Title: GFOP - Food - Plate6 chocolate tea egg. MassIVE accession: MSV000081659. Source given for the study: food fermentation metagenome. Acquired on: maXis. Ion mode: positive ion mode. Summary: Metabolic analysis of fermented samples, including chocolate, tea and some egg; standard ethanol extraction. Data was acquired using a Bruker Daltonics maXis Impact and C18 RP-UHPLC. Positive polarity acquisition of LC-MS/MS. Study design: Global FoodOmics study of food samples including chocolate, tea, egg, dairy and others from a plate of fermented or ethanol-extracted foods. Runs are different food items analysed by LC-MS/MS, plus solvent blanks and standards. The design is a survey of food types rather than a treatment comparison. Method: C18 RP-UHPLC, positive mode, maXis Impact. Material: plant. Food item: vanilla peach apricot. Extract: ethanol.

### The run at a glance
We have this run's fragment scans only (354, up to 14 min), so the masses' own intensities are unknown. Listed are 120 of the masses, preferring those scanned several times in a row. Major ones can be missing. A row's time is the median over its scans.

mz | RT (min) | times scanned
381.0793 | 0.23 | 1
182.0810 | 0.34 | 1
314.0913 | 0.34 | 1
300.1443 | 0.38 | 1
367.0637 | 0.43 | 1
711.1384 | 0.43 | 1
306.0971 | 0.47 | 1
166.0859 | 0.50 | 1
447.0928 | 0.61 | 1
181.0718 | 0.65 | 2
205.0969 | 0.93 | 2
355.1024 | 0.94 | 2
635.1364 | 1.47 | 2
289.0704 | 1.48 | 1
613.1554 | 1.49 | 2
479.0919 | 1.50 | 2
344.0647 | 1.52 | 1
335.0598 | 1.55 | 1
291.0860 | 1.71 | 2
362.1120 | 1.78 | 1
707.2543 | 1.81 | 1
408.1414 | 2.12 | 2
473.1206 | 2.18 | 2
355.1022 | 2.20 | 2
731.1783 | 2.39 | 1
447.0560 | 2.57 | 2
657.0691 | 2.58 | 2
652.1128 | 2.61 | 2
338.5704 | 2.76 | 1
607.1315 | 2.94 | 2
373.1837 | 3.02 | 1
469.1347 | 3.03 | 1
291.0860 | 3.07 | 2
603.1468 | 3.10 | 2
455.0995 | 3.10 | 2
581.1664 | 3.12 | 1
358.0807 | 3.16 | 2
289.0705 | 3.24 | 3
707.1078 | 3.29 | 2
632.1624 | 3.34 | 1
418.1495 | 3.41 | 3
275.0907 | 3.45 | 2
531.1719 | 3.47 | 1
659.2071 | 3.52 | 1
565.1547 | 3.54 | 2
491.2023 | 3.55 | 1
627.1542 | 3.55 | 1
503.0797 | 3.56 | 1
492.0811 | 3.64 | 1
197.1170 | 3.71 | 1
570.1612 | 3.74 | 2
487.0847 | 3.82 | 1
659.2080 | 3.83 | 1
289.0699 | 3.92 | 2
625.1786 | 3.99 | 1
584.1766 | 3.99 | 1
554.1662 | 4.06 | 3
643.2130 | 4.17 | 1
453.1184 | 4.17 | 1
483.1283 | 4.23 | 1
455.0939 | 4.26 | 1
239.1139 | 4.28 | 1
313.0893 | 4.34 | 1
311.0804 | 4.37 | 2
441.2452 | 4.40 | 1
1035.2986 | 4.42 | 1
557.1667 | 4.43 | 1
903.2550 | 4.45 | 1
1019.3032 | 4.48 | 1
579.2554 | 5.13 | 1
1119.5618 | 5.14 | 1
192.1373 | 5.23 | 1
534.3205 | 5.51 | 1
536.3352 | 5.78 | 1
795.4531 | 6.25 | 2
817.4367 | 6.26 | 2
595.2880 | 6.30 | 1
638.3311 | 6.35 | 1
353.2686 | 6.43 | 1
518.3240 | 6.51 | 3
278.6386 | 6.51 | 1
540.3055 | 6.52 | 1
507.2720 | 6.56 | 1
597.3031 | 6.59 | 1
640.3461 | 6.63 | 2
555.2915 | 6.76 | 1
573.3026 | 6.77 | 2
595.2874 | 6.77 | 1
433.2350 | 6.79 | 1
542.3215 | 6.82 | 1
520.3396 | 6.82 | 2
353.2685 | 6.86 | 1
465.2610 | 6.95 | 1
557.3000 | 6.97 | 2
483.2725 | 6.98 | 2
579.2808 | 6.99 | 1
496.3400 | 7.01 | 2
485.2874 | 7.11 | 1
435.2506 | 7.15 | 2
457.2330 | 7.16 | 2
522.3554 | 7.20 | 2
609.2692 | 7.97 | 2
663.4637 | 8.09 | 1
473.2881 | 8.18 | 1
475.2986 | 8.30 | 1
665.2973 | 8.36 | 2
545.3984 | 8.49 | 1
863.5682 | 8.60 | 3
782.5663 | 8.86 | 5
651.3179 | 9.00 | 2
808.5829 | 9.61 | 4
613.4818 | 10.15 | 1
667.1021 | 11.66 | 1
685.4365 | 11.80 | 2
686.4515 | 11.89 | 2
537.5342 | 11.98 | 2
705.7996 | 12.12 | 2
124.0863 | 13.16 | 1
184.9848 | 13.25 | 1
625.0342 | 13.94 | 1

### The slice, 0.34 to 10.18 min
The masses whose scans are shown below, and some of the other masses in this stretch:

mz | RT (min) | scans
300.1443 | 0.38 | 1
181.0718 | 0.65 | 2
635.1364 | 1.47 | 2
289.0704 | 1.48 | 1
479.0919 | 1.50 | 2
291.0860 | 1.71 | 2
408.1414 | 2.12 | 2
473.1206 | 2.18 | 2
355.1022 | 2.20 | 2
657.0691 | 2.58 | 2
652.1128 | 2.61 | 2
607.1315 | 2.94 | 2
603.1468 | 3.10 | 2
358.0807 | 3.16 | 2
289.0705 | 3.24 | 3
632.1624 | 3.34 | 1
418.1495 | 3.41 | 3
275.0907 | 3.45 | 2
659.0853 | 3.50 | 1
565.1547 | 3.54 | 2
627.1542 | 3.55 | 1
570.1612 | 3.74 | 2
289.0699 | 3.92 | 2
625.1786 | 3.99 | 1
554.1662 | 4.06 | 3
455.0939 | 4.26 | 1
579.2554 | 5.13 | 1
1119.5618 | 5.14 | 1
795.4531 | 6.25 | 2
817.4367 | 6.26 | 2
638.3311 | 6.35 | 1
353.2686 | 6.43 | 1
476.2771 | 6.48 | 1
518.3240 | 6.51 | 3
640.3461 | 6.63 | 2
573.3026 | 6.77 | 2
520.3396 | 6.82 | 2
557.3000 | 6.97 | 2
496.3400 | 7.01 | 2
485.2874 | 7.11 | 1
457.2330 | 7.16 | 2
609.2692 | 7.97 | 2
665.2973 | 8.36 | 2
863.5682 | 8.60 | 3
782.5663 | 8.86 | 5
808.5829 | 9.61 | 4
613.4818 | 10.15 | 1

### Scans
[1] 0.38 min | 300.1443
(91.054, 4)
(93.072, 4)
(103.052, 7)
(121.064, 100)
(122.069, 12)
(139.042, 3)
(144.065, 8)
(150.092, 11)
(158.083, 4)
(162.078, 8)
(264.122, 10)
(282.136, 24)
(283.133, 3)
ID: Tentative composition C14H22NO6+. This ion alone may not settle the call.
Peak assignments:
  m/z 264.122 C14H18NO4+ (loss of 2 H2O)
  m/z 144.065 C6H10NO3+
  m/z 121.064 C8H9O+
  m/z 91.054 C7H7+

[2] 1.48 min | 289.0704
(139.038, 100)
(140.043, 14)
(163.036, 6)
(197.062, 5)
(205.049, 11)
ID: Composition C15H13O6+; not identified further.
Peak assignments:
  m/z 205.049 C11H9O4+ (loss of C4H4O2)
  m/z 139.038 C7H7O3+

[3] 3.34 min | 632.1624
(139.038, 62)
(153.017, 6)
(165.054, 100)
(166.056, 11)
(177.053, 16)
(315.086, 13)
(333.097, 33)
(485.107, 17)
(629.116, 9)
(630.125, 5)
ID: Ranked ion formulas (unconfirmed): C29H30NO15+, score 0.19.

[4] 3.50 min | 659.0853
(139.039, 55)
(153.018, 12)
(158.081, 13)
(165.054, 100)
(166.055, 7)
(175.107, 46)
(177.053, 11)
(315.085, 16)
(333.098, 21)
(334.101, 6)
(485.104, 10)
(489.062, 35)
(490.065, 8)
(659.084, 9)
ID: Tentatively 1,2,6-Trigalloylglucose, O=C(OCC1OC(OC(=O)c2cc(O)c(O)c(O)c2)C(OC(=O)c2cc(O)c(O)c(O)c2)C(O)C1O)c1cc(O)c(O)c(O)c1 or a related isomer (C27H24O18, [M+Na]+).
Peak assignments:
  m/z 659.084 C27H24NaO18+ (precursor)
  m/z 315.085 C17H15O6+
  m/z 177.053 C10H9O3+
  m/z 165.054 C9H9O3+
  m/z 153.018 C7H5O4+
  m/z 139.039 C7H7O3+

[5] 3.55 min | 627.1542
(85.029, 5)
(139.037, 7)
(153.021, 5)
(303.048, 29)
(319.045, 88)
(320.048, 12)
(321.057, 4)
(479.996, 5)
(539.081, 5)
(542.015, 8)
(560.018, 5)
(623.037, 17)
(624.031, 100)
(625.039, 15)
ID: Composition C27H31O17+; not identified further. Some main peaks are unassigned, so the spectrum may be mixed.

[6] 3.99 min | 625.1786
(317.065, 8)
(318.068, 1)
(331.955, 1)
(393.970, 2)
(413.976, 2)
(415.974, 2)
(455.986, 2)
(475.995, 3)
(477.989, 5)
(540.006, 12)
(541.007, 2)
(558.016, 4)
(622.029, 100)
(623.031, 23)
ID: Composition C28H33O16+; not identified further. Some main peaks are unassigned, so the spectrum may be mixed.

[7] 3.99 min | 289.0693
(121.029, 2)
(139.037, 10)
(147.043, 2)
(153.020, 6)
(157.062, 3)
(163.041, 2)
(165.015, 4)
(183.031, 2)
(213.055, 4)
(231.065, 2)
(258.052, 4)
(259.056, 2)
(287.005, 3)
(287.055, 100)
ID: Probably not a sample metabolite as such: calcium adduct ion, CaC9H17N2O6+.

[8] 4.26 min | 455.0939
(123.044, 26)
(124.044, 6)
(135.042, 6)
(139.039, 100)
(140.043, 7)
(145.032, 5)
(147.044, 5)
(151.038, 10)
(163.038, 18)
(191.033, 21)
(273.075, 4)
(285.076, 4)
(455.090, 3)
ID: By mass alone: 139.039 C7H7O3+, 123.044 C7H7O2+.

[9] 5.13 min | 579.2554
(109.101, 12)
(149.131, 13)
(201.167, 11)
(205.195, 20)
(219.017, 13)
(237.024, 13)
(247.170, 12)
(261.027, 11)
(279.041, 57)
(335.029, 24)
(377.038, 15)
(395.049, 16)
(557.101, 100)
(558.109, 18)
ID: By mass alone: 109.101 C8H13+.

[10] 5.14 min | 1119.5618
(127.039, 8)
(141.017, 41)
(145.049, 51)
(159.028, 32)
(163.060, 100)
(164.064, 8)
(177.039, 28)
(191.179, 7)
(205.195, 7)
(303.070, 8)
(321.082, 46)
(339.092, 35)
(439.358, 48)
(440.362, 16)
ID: C54H87O24+; most likely C54H86O24 as [M+H]+. No structure assigned. Likely class: Prenol lipids.
Peak assignments:
  m/z 339.092 C12H19O11+
  m/z 303.070 C12H15O9+
  m/z 205.195 C15H25+
  m/z 191.179 C14H23+
  m/z 177.039 C6H9O6+
  m/z 163.060 C6H11O5+
  m/z 159.028 C6H7O5+
  m/z 145.049 C6H9O4+
  m/z 141.017 C6H5O4+
  m/z 127.039 C6H7O3+
Ranked candidates for C54H86O24 [M+H]+:
  0.06 Calendulaglycoside A, CC1(C)CCC2(C(=O)OC3OC(CO)C(O)C(O)C3O)CCC3(C)C(=CCC4C5(C)CCC(OC6OC(C(=O)O)C(O)C(OC7OC(CO)C(O)C(O)C7O)C6OC6OC(CO)C(O)C(O)C6O)C(C)(C)C5CCC43C)C2C1
  0.04 CC1(C)CCC2(C(=O)OC3OC(CO)C(O)C(O)C3O)CCC3(C)C(=CCC4C5(C)CCC(OC6OC(C(=O)O)C(OC7OC(CO)C(O)C(O)C7O)C(O)C6OC6OC(CO)C(O)C(O)C6O)C(C)(C)C5CCC43C)C2C1
  0.03 Sandrosaponin IX, CC1(C)CCC2(C(=O)OC3OC(CO)C(O)C(O)C3O)CCC3(C)C(=CCC4C5(C)CCC(OC6OC(C(=O)O)C(O)C(O)C6OC6OC(CO)C(O)C(O)C6OC6OC(CO)C(O)C(O)C6O)C(C)(C)C5CCC43C)C2C1
  0.87 something else

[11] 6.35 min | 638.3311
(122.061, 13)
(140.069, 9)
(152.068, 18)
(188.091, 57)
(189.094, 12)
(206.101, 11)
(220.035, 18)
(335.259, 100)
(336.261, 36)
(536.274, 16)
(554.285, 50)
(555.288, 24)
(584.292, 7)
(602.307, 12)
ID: Tentatively Hexosyl LPE 18:3, CCC=CCC=CCC=CCCCCCCCC(=O)OC(CO)COP(=O)(O)OCCNC1OC(CO)C(O)C(O)C1O or a related isomer (C29H52NO12P, [M+H]+). Likely class: Glycerophospholipids.
Peak assignments:
  m/z 602.307 C29H49NO10P+ (loss of 2 H2O)
  m/z 554.285 C28H45NO8P+
  m/z 536.274 C28H43NO7P+
  m/z 335.259 C24H33N+•
  m/z 220.035 C7H11NO5P+
  m/z 206.101 C8H16NO5+
  m/z 188.091 C8H14NO4+
Ranked candidates for C29H52NO12P [M+H]+:
  0.19 Hexosyl LPE 18:3, CCC=CCC=CCC=CCCCCCCCC(=O)OC(CO)COP(=O)(O)OCCNC1OC(CO)C(O)C(O)C1O
  0.07 CCC=CCC=CCC=CCCCCCCCC(=O)OCC(O)COP(=O)(O)OCCNCC1(O)OCC(O)C(O)C1O (in silico)
  0.04 CCC=CCC=CCC=CCCCCCCCC(=O)OC(CO)COP(=O)(O)OCCNCC1(O)OCC(O)C(O)C1O (in silico)
  0.70 something else

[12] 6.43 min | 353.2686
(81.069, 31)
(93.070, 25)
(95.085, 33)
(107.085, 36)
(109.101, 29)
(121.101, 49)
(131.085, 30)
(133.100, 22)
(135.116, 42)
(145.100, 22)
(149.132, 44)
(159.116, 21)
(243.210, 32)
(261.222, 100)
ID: Composition C21H37O4+; not identified further. Likely class: Fatty Acyls.
Peak assignments:
  m/z 243.210 C18H27+
  m/z 159.116 C12H15+
  m/z 149.132 C11H17+
  m/z 145.100 C11H13+
  m/z 135.116 C10H15+
  m/z 133.100 C10H13+
  m/z 131.085 C10H11+
  m/z 121.101 C9H13+
  m/z 109.101 C8H13+
  m/z 107.085 C8H11+
  m/z 95.085 C7H11+
  m/z 93.070 C7H9+
  m/z 81.069 C6H9+

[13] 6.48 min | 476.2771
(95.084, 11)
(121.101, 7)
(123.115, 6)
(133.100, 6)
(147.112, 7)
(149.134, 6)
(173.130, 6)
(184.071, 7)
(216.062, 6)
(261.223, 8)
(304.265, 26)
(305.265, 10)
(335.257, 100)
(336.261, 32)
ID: Tentative composition C23H43NO7P+. Likely class: Glycerophospholipids. This ion alone may not settle the call.
Peak assignments:
  m/z 335.257 C21H35O3+
  m/z 216.062 C5H15NO6P+
  m/z 133.100 C10H13+
  m/z 121.101 C9H13+
  m/z 95.084 C7H11+

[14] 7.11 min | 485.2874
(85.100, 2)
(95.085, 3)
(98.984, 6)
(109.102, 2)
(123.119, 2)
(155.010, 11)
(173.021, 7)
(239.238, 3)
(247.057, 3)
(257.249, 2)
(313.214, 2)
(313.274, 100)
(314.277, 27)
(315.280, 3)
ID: Composition C22H46O9P+; not identified further. A better scan would help confirm this.

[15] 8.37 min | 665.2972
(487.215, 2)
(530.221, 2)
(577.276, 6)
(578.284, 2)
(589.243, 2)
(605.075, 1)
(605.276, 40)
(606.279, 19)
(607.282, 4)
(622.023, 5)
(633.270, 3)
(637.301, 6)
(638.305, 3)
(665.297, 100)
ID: Neutral losses: CO to 637.301, C2H4O2 to 605.276.

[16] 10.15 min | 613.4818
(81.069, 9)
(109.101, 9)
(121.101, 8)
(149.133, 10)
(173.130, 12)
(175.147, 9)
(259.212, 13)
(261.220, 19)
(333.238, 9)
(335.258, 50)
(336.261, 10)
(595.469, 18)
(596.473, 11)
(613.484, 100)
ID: Neutral losses: H2O to 595.469. By mass alone: 121.101 C9H13+, 109.101 C8H13+, 81.069 C6H9+.

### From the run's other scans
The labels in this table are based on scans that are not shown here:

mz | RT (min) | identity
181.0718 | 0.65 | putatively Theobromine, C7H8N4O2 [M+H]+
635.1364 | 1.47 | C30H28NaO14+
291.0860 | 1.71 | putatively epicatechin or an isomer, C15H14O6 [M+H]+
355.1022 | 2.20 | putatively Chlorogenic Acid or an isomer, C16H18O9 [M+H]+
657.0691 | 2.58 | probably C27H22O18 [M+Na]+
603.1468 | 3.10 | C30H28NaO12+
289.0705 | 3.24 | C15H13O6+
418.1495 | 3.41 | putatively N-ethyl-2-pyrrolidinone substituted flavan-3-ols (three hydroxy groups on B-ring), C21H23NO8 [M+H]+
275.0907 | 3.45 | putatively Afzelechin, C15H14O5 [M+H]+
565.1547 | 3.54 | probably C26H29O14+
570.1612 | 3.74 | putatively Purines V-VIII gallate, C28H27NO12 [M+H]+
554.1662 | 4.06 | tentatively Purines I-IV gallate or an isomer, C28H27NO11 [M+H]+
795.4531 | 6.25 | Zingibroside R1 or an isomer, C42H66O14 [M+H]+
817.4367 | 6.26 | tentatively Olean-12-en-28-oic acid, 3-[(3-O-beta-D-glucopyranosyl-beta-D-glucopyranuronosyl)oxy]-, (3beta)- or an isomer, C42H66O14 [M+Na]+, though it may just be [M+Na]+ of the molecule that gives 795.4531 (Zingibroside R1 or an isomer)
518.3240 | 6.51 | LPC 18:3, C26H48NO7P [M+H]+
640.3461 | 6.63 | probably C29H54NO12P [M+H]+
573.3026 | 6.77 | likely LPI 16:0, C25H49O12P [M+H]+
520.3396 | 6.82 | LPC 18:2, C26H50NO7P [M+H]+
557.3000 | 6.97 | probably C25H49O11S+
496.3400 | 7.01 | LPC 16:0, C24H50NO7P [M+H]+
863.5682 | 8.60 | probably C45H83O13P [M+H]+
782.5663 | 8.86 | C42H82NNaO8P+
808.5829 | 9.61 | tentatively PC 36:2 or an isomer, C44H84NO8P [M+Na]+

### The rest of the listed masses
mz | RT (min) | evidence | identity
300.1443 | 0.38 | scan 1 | tentatively C14H22NO6+
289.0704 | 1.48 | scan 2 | C15H13O6+
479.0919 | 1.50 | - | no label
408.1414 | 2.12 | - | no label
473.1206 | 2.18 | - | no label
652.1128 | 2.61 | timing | probably [M+NH4]+ of the molecule that gives 657.0691 (C27H22O18)
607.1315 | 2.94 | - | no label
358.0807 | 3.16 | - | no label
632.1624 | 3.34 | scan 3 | no label
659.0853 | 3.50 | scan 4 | tentatively 1,2,6-Trigalloylglucose or an isomer, C27H24O18 [M+Na]+
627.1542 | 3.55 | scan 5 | probably C27H31O17+ (the spectrum may be mixed)
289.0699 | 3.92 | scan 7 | probably a calcium adduct ion
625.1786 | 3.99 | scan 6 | probably C28H33O16+ (the spectrum may be mixed)
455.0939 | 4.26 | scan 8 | no label
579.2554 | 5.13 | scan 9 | no label
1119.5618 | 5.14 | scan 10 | probably C54H86O24 [M+H]+
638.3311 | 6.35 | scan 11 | tentatively Hexosyl LPE 18:3 or an isomer, C29H52NO12P [M+H]+
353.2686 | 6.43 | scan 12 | C21H37O4+
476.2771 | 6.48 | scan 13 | tentatively C23H43NO7P+
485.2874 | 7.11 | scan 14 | probably C22H46O9P+
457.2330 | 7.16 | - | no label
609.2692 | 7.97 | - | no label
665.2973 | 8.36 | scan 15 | no label
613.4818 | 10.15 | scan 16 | no label

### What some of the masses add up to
- At 2.58 min, 2 masses probably come from one molecule, C27H22O18: 657.0691 [M+Na]+ and 652.1128 [M+NH4]+.